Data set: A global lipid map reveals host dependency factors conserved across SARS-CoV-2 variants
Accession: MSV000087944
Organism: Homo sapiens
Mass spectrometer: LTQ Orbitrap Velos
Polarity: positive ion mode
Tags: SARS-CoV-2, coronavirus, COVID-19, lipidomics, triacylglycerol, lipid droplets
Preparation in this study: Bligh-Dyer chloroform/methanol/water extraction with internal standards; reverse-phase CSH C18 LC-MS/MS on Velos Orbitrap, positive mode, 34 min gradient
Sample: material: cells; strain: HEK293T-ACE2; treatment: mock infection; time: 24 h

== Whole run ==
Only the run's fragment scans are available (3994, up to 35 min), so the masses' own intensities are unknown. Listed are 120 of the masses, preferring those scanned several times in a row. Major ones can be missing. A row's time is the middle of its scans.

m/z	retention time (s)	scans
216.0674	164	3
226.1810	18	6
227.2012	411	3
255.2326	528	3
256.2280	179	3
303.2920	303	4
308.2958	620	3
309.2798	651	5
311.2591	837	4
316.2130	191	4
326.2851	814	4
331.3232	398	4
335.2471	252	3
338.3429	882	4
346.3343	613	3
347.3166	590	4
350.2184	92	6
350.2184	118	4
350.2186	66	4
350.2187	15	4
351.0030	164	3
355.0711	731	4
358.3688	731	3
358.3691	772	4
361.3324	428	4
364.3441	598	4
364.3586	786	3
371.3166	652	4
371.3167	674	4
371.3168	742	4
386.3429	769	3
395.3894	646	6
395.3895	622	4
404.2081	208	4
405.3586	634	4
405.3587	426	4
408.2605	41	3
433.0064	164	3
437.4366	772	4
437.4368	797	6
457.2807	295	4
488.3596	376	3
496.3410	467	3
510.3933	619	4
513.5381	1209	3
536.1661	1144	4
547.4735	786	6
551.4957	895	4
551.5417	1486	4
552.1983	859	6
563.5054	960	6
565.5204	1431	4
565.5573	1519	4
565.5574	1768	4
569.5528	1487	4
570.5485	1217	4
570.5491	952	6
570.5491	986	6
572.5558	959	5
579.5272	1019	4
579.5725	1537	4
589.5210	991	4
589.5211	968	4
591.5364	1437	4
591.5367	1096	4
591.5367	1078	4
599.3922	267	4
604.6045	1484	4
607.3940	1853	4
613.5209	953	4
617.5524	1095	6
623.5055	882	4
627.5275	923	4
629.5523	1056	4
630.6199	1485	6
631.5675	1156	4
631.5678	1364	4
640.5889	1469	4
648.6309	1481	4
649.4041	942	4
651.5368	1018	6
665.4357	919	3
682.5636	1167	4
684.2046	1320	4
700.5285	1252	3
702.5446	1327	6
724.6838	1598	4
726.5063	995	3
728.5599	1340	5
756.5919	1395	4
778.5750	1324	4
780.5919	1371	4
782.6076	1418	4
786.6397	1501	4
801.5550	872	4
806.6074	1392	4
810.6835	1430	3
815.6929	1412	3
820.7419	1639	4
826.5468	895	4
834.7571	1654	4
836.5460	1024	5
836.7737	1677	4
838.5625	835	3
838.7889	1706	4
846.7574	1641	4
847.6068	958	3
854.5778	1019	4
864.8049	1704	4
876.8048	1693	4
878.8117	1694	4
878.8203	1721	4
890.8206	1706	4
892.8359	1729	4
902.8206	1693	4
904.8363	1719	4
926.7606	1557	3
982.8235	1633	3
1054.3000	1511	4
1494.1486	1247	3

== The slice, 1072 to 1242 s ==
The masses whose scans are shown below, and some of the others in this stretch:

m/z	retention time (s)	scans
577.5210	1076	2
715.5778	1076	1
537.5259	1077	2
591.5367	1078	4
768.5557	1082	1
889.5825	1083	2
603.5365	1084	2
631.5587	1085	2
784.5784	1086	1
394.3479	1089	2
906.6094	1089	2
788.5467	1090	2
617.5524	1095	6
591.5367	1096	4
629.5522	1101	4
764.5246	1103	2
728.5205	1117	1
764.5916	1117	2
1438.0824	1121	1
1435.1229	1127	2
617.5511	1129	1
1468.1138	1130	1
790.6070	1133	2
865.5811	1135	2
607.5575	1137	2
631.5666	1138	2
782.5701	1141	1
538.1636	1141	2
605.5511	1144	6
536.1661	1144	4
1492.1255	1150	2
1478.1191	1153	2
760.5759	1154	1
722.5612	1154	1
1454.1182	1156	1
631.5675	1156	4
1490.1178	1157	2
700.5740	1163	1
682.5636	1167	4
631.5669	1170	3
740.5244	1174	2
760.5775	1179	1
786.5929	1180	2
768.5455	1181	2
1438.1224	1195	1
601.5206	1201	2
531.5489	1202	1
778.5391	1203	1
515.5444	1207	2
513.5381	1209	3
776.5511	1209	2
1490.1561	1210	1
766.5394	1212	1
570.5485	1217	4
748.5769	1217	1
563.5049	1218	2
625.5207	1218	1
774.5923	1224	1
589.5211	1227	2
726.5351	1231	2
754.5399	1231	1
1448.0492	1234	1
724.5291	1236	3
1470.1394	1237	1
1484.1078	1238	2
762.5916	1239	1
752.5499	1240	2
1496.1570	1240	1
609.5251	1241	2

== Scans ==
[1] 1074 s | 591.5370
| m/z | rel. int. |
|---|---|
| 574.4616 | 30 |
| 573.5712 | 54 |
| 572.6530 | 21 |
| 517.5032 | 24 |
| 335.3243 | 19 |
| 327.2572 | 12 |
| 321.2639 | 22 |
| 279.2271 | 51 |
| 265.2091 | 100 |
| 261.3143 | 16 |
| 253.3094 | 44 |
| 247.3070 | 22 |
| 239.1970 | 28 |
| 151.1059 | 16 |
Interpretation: Best ion formula, uncertain: C38H71O4+. This scan alone may not settle the call. Much of the strong signal is not assigned to this ion.

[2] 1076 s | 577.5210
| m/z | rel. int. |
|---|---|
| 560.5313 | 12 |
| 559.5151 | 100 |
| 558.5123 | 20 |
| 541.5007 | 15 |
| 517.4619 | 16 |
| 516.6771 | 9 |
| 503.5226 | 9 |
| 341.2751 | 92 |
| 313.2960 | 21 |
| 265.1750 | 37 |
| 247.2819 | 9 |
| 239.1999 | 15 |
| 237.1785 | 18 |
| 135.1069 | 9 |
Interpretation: Best ion formula, uncertain: C37H69O4+. Much of the strong signal is not assigned to this ion.

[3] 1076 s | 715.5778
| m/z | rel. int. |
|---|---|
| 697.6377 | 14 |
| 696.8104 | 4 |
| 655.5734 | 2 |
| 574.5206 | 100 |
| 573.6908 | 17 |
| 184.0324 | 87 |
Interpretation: Best ion formula, uncertain: C40H80N2O6P+.
Fragment ions:
  574.5206 C37H68NO3+

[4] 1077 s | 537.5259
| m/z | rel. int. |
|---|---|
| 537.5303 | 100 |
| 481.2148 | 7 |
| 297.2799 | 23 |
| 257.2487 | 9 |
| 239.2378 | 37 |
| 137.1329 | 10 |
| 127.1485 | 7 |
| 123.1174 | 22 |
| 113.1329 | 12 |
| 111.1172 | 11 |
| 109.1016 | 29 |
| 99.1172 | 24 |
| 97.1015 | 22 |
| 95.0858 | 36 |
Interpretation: Candidate ion formulas, none certain: C35H69O3+, score 0.84. If right, neutral C35H68O3, [M+H]+. Under C35H69O3+: fragments: 297.2799 C19H37O2+, 257.2487 C16H33O2+, 239.2378 C16H31O+, 137.1329 C10H17+, 127.1485 C9H19+, 123.1174 C9H15+, 113.1329 C8H17+, 111.1172 C8H15+, 109.1016 C8H13+, 99.1172 C7H15+, 97.1015 C7H13+, 95.0858 C7H11+.

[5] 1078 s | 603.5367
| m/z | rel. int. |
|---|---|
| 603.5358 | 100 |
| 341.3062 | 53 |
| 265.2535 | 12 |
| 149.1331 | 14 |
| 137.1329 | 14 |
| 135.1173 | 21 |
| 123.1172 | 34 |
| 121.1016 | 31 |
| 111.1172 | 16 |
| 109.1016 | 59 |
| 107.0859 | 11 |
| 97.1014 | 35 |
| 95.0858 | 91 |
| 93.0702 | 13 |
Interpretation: C39H71O4+; most likely C39H72O5 as [M+H-H2O]+. No structure assigned.
Fragment ions:
  93.0702 C7H9+
  95.0858 C7H11+
  97.1014 C7H13+
  107.0859 C8H11+
  109.1016 C8H13+
  111.1172 C8H15+
  121.1016 C9H13+
  123.1172 C9H15+
  135.1173 C10H15+
  137.1329 C10H17+
  149.1331 C11H17+
  265.2535 C18H33O+
  341.3062 C21H41O3+
  603.5358 precursor

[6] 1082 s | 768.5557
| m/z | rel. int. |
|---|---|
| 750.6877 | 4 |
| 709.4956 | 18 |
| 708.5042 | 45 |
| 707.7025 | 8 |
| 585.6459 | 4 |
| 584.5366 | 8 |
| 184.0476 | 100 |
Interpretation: Best ion formula, uncertain: C43H79NO8P+. Much of the strong signal is not assigned to this ion.

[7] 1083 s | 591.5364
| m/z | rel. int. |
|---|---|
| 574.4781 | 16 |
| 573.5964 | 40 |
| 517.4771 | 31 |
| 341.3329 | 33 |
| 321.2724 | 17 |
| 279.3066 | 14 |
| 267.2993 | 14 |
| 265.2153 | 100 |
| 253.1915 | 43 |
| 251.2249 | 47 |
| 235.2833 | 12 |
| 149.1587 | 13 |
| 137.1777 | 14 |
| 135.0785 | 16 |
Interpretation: Best ion formula, uncertain: C38H71O4+. This scan alone may not settle the call. Much of the strong signal is not assigned to this ion.

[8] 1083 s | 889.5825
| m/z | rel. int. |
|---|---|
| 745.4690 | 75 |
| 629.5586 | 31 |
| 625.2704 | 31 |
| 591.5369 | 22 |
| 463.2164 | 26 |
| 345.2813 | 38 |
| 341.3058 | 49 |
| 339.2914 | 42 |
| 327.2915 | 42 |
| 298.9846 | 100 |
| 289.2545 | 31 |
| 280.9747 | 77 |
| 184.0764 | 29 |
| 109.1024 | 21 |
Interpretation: Best ion formula, uncertain: C47H86O13P+.

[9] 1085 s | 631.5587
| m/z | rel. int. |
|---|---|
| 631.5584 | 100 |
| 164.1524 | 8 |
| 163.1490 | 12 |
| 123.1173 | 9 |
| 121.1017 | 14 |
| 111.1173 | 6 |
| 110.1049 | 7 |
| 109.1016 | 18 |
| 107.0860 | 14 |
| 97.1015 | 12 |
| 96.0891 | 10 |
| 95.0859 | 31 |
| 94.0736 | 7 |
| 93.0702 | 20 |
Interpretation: By mass alone: 163.1490 C12H19+, 123.1173 C9H15+, 121.1017 C9H13+, 111.1173 C8H15+, 109.1016 C8H13+, 107.0860 C8H11+, 97.1015 C7H13+, 95.0859 C7H11+, 93.0702 C7H9+.

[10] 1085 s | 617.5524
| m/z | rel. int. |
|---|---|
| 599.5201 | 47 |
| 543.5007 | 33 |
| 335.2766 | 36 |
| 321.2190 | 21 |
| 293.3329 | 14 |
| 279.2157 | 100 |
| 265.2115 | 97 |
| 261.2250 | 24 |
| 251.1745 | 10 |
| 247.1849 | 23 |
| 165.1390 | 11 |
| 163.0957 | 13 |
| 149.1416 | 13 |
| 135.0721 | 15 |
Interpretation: Composition C40H73O4+; not identified further. This scan alone may not settle the call. Much of the strong signal is not assigned to this ion.

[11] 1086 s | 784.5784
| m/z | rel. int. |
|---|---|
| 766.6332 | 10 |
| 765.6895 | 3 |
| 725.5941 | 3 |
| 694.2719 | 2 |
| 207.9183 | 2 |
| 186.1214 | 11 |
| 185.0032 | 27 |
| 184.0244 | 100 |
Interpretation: Best ion formula, uncertain: C44H81NO8P+. The selected precursor is its M+2 isotope peak.

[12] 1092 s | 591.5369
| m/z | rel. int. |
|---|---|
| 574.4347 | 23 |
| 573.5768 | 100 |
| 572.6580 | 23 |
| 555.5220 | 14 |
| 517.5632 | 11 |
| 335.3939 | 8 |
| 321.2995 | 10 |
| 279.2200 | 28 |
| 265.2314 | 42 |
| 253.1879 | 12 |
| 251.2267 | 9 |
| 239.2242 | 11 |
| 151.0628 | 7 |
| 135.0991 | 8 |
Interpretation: Composition C38H71O4+; not identified further. This scan alone may not settle the call. Much of the strong signal is not assigned to this ion.

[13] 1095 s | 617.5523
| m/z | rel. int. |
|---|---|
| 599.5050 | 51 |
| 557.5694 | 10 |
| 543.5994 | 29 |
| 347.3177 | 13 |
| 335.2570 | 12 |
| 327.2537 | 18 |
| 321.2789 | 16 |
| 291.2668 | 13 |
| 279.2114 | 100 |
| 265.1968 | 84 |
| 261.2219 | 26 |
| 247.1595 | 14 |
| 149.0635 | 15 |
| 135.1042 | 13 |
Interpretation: Best ion formula, uncertain: C40H73O4+.
Fragment ions:
  261.2219 C18H29O+
  265.1968 C20H25+
  279.2114 C21H27+
  321.2789 C21H37O2+
  327.2537 C19H35O4+
  347.3177 C20H43O4+

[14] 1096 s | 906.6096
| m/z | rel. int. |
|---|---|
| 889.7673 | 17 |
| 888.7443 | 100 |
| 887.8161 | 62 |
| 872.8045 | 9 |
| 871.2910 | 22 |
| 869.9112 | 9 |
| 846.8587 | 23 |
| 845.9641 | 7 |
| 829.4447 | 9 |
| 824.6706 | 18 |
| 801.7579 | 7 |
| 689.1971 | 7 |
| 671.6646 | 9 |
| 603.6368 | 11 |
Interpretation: Best ion formula, uncertain: C47H89NO13P+. Much of the strong signal is not assigned to this ion.

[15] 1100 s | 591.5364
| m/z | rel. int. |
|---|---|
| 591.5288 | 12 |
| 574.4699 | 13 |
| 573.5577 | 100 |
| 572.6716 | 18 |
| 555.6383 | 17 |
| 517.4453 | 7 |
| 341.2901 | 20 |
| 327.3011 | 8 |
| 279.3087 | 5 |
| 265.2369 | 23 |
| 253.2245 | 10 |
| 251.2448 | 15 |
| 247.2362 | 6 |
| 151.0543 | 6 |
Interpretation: Composition C38H71O4+; not identified further. This scan alone may not settle the call. Much of the strong signal is not assigned to this ion.

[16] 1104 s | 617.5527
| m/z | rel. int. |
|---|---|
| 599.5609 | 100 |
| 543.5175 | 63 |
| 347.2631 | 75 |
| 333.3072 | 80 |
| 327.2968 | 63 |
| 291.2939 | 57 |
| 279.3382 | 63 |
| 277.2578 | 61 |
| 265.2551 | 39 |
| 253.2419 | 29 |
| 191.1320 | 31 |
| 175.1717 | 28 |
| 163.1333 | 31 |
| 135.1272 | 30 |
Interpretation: Best ion formula, uncertain: C40H73O4+. Much of the strong signal is not assigned to this ion.

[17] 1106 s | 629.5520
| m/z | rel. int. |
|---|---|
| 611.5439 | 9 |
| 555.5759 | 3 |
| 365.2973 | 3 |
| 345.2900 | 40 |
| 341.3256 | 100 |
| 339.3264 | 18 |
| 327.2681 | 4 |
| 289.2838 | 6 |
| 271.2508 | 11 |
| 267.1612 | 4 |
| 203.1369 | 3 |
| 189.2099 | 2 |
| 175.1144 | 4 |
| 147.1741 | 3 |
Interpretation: Best ion formula, uncertain: C41H73O4+. Much of the strong signal is not assigned to this ion.

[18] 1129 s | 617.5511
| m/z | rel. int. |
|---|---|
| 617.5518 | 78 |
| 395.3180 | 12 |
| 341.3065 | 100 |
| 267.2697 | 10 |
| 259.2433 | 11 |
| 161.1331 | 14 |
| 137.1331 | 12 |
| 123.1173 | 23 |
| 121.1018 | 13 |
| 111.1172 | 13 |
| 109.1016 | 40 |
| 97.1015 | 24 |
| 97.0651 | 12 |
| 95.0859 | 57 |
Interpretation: Best ion formula, uncertain: C40H73O4+.
Fragment ions:
  95.0859 C7H11+
  97.0651 C6H9O+
  97.1015 C7H13+
  109.1016 C8H13+
  111.1172 C8H15+
  121.1018 C9H13+
  123.1173 C9H15+
  137.1331 C10H17+
  161.1331 C12H17+
  259.2433 C19H31+
  267.2697 C18H35O+
  341.3065 C21H41O3+
  395.3180 C24H43O4+
  617.5518 precursor

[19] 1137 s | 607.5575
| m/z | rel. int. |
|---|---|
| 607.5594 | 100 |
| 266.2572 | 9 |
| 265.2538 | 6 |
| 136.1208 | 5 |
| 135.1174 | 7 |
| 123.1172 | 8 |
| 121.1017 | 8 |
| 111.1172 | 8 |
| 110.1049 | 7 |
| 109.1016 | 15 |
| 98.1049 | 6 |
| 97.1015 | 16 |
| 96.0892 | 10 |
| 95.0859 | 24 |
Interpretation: By mass alone: 135.1174 C10H15+, 123.1172 C9H15+, 121.1017 C9H13+, 111.1172 C8H15+, 109.1016 C8H13+, 97.1015 C7H13+, 95.0859 C7H11+.

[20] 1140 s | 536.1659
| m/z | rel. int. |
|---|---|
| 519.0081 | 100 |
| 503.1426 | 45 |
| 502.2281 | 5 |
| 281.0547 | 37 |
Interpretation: Likely siloxane background ion. This scan alone may not settle the call.

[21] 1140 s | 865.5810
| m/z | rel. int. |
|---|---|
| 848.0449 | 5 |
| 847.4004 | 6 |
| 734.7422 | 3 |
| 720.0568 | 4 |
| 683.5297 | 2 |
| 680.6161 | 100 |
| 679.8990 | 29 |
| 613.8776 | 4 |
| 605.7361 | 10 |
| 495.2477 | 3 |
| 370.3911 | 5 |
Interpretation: Best ion formula, uncertain: C45H86O13P+. This ion alone may not settle the call.

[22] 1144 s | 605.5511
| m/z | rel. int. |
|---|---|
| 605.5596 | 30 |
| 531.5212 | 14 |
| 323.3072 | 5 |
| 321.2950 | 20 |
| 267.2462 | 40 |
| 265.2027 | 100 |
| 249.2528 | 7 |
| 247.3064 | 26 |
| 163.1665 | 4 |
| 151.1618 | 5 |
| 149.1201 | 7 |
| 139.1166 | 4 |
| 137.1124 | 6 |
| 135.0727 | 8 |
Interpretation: Best ion formula, uncertain: C39H73O4+. This scan alone may not settle the call. Much of the strong signal is not assigned to this ion.

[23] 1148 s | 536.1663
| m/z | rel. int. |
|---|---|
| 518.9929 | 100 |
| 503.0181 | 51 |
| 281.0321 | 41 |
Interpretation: Likely siloxane background ion. This scan alone may not settle the call.

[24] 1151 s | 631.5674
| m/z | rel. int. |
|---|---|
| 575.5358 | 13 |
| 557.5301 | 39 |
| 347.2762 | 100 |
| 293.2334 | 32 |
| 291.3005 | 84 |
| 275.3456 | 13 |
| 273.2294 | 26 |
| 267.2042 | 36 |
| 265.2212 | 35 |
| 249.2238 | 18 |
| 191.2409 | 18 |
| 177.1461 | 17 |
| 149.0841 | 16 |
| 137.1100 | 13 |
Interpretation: Best ion formula, uncertain: C41H75O4+. Much of the strong signal is not assigned to this ion.

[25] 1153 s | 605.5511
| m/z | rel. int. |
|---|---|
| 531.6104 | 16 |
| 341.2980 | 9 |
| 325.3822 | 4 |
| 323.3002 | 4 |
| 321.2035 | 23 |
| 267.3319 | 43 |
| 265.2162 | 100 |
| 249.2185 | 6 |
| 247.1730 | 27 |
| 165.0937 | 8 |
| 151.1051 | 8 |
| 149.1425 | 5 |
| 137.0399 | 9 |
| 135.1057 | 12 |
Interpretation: Best ion formula, uncertain: C39H73O4+.

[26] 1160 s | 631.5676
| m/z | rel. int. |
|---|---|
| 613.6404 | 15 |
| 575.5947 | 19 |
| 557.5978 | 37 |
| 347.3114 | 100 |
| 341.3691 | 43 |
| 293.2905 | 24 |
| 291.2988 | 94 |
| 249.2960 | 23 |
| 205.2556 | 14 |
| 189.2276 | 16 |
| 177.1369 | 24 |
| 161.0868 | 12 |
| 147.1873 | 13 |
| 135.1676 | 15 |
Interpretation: Best ion formula, uncertain: C41H75O4+. This scan alone may not settle the call. Much of the strong signal is not assigned to this ion.

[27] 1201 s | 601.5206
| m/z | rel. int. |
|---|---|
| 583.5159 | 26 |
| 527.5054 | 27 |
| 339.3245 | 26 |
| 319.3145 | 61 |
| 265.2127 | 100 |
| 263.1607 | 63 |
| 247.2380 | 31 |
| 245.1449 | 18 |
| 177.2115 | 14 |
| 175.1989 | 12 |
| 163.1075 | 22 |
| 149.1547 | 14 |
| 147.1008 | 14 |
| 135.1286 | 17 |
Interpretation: Best ion formula, uncertain: C39H69O4+. This scan alone may not settle the call. Much of the strong signal is not assigned to this ion.

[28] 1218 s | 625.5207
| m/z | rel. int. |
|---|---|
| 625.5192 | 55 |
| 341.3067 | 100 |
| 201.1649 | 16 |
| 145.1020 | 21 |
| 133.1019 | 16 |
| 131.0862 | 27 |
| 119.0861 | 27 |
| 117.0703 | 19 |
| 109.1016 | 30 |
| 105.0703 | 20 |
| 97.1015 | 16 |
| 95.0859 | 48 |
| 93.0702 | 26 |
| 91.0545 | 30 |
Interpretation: Best ion formula, uncertain: C41H69O4+.
Fragment ions:
  91.0545 C7H7+
  93.0702 C7H9+
  95.0859 C7H11+
  97.1015 C7H13+
  105.0703 C8H9+
  109.1016 C8H13+
  117.0703 C9H9+
  119.0861 C9H11+
  131.0862 C10H11+
  133.1019 C10H13+
  145.1020 C11H13+
  201.1649 C15H21+
  341.3067 C21H41O3+
  625.5192 precursor

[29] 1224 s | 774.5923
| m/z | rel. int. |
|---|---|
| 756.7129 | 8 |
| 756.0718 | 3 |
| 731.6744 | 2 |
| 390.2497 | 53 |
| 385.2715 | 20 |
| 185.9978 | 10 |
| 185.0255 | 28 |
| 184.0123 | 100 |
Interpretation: Best ion formula, uncertain: C43H83NO8P+. The selected precursor is its M+2 isotope peak.

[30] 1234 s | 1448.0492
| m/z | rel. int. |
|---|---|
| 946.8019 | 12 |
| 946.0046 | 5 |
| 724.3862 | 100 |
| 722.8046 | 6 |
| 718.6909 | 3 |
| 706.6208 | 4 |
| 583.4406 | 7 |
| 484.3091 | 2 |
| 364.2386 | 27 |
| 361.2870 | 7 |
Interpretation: Best ion formula, uncertain: C82H149N2O14P2+. This ion alone may not settle the call. Much of the strong signal is not assigned to this ion.

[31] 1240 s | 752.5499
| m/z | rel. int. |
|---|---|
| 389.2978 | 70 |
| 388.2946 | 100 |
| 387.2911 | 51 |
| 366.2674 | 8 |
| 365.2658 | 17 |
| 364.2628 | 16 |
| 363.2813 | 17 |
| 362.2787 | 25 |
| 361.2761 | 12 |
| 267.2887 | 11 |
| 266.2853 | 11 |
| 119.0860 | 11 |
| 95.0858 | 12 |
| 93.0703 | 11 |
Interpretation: By mass alone: 119.0860 C9H11+, 95.0858 C7H11+, 93.0703 C7H9+.

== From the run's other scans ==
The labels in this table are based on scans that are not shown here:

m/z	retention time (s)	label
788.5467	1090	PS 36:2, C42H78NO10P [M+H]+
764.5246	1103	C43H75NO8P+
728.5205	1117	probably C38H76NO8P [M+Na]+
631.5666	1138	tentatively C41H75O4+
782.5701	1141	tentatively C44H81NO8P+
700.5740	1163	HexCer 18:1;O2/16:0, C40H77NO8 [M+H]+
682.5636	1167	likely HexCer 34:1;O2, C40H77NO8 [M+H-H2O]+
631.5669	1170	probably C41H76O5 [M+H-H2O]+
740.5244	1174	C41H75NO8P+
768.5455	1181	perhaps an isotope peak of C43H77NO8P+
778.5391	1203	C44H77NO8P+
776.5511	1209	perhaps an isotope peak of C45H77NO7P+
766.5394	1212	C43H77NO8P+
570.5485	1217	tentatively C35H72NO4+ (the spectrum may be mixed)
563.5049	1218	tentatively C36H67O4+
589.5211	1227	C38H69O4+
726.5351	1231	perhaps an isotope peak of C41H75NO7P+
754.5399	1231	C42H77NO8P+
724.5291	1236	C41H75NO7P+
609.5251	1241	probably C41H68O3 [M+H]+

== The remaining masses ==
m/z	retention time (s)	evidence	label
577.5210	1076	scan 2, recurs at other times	tentatively C37H69O4+ (the spectrum may be mixed) (perhaps background, or a peak's tail)
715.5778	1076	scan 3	tentatively C40H80N2O6P+
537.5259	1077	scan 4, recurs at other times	no label (perhaps background, or a peak's tail)
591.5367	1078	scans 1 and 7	tentatively C38H71O4+ (the spectrum may be mixed)
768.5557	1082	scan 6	tentatively C43H79NO8P+ (the spectrum may be mixed)
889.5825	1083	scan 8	tentatively C47H86O13P+
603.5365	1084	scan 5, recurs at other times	probably C39H72O5 [M+H-H2O]+ (perhaps background, or a peak's tail)
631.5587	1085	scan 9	no label
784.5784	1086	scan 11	perhaps an isotope peak of C44H81NO8P+
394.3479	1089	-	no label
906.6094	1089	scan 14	tentatively C47H89NO13P+ (the spectrum may be mixed)
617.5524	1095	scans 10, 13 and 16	probably C40H73O4+ (the spectrum may be mixed)
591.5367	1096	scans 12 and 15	probably C38H71O4+ (the spectrum may be mixed)
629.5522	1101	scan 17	tentatively C41H73O4+ (the spectrum may be mixed)
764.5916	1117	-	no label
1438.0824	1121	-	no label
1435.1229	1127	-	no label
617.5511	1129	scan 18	tentatively C40H73O4+
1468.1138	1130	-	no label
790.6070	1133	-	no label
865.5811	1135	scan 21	tentatively C45H86O13P+
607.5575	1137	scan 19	no label
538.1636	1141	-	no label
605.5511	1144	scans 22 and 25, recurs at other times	tentatively C39H73O4+ (the spectrum may be mixed) (perhaps background, or a peak's tail)
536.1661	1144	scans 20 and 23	probably a siloxane background ion
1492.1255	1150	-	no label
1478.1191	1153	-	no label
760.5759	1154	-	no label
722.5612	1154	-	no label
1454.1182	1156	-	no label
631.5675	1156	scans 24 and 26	tentatively C41H75O4+ (the spectrum may be mixed)
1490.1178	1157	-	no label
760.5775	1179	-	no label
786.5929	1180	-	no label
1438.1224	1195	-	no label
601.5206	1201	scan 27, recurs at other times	tentatively C39H69O4+ (the spectrum may be mixed) (perhaps background, or a peak's tail)
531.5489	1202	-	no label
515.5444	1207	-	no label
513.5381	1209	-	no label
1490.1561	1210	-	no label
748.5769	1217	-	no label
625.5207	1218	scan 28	tentatively C41H69O4+
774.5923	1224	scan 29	perhaps an isotope peak of C43H83NO8P+
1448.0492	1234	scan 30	tentatively C82H149N2O14P2+ (the spectrum may be mixed)
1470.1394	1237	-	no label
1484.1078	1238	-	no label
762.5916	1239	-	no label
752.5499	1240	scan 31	no label
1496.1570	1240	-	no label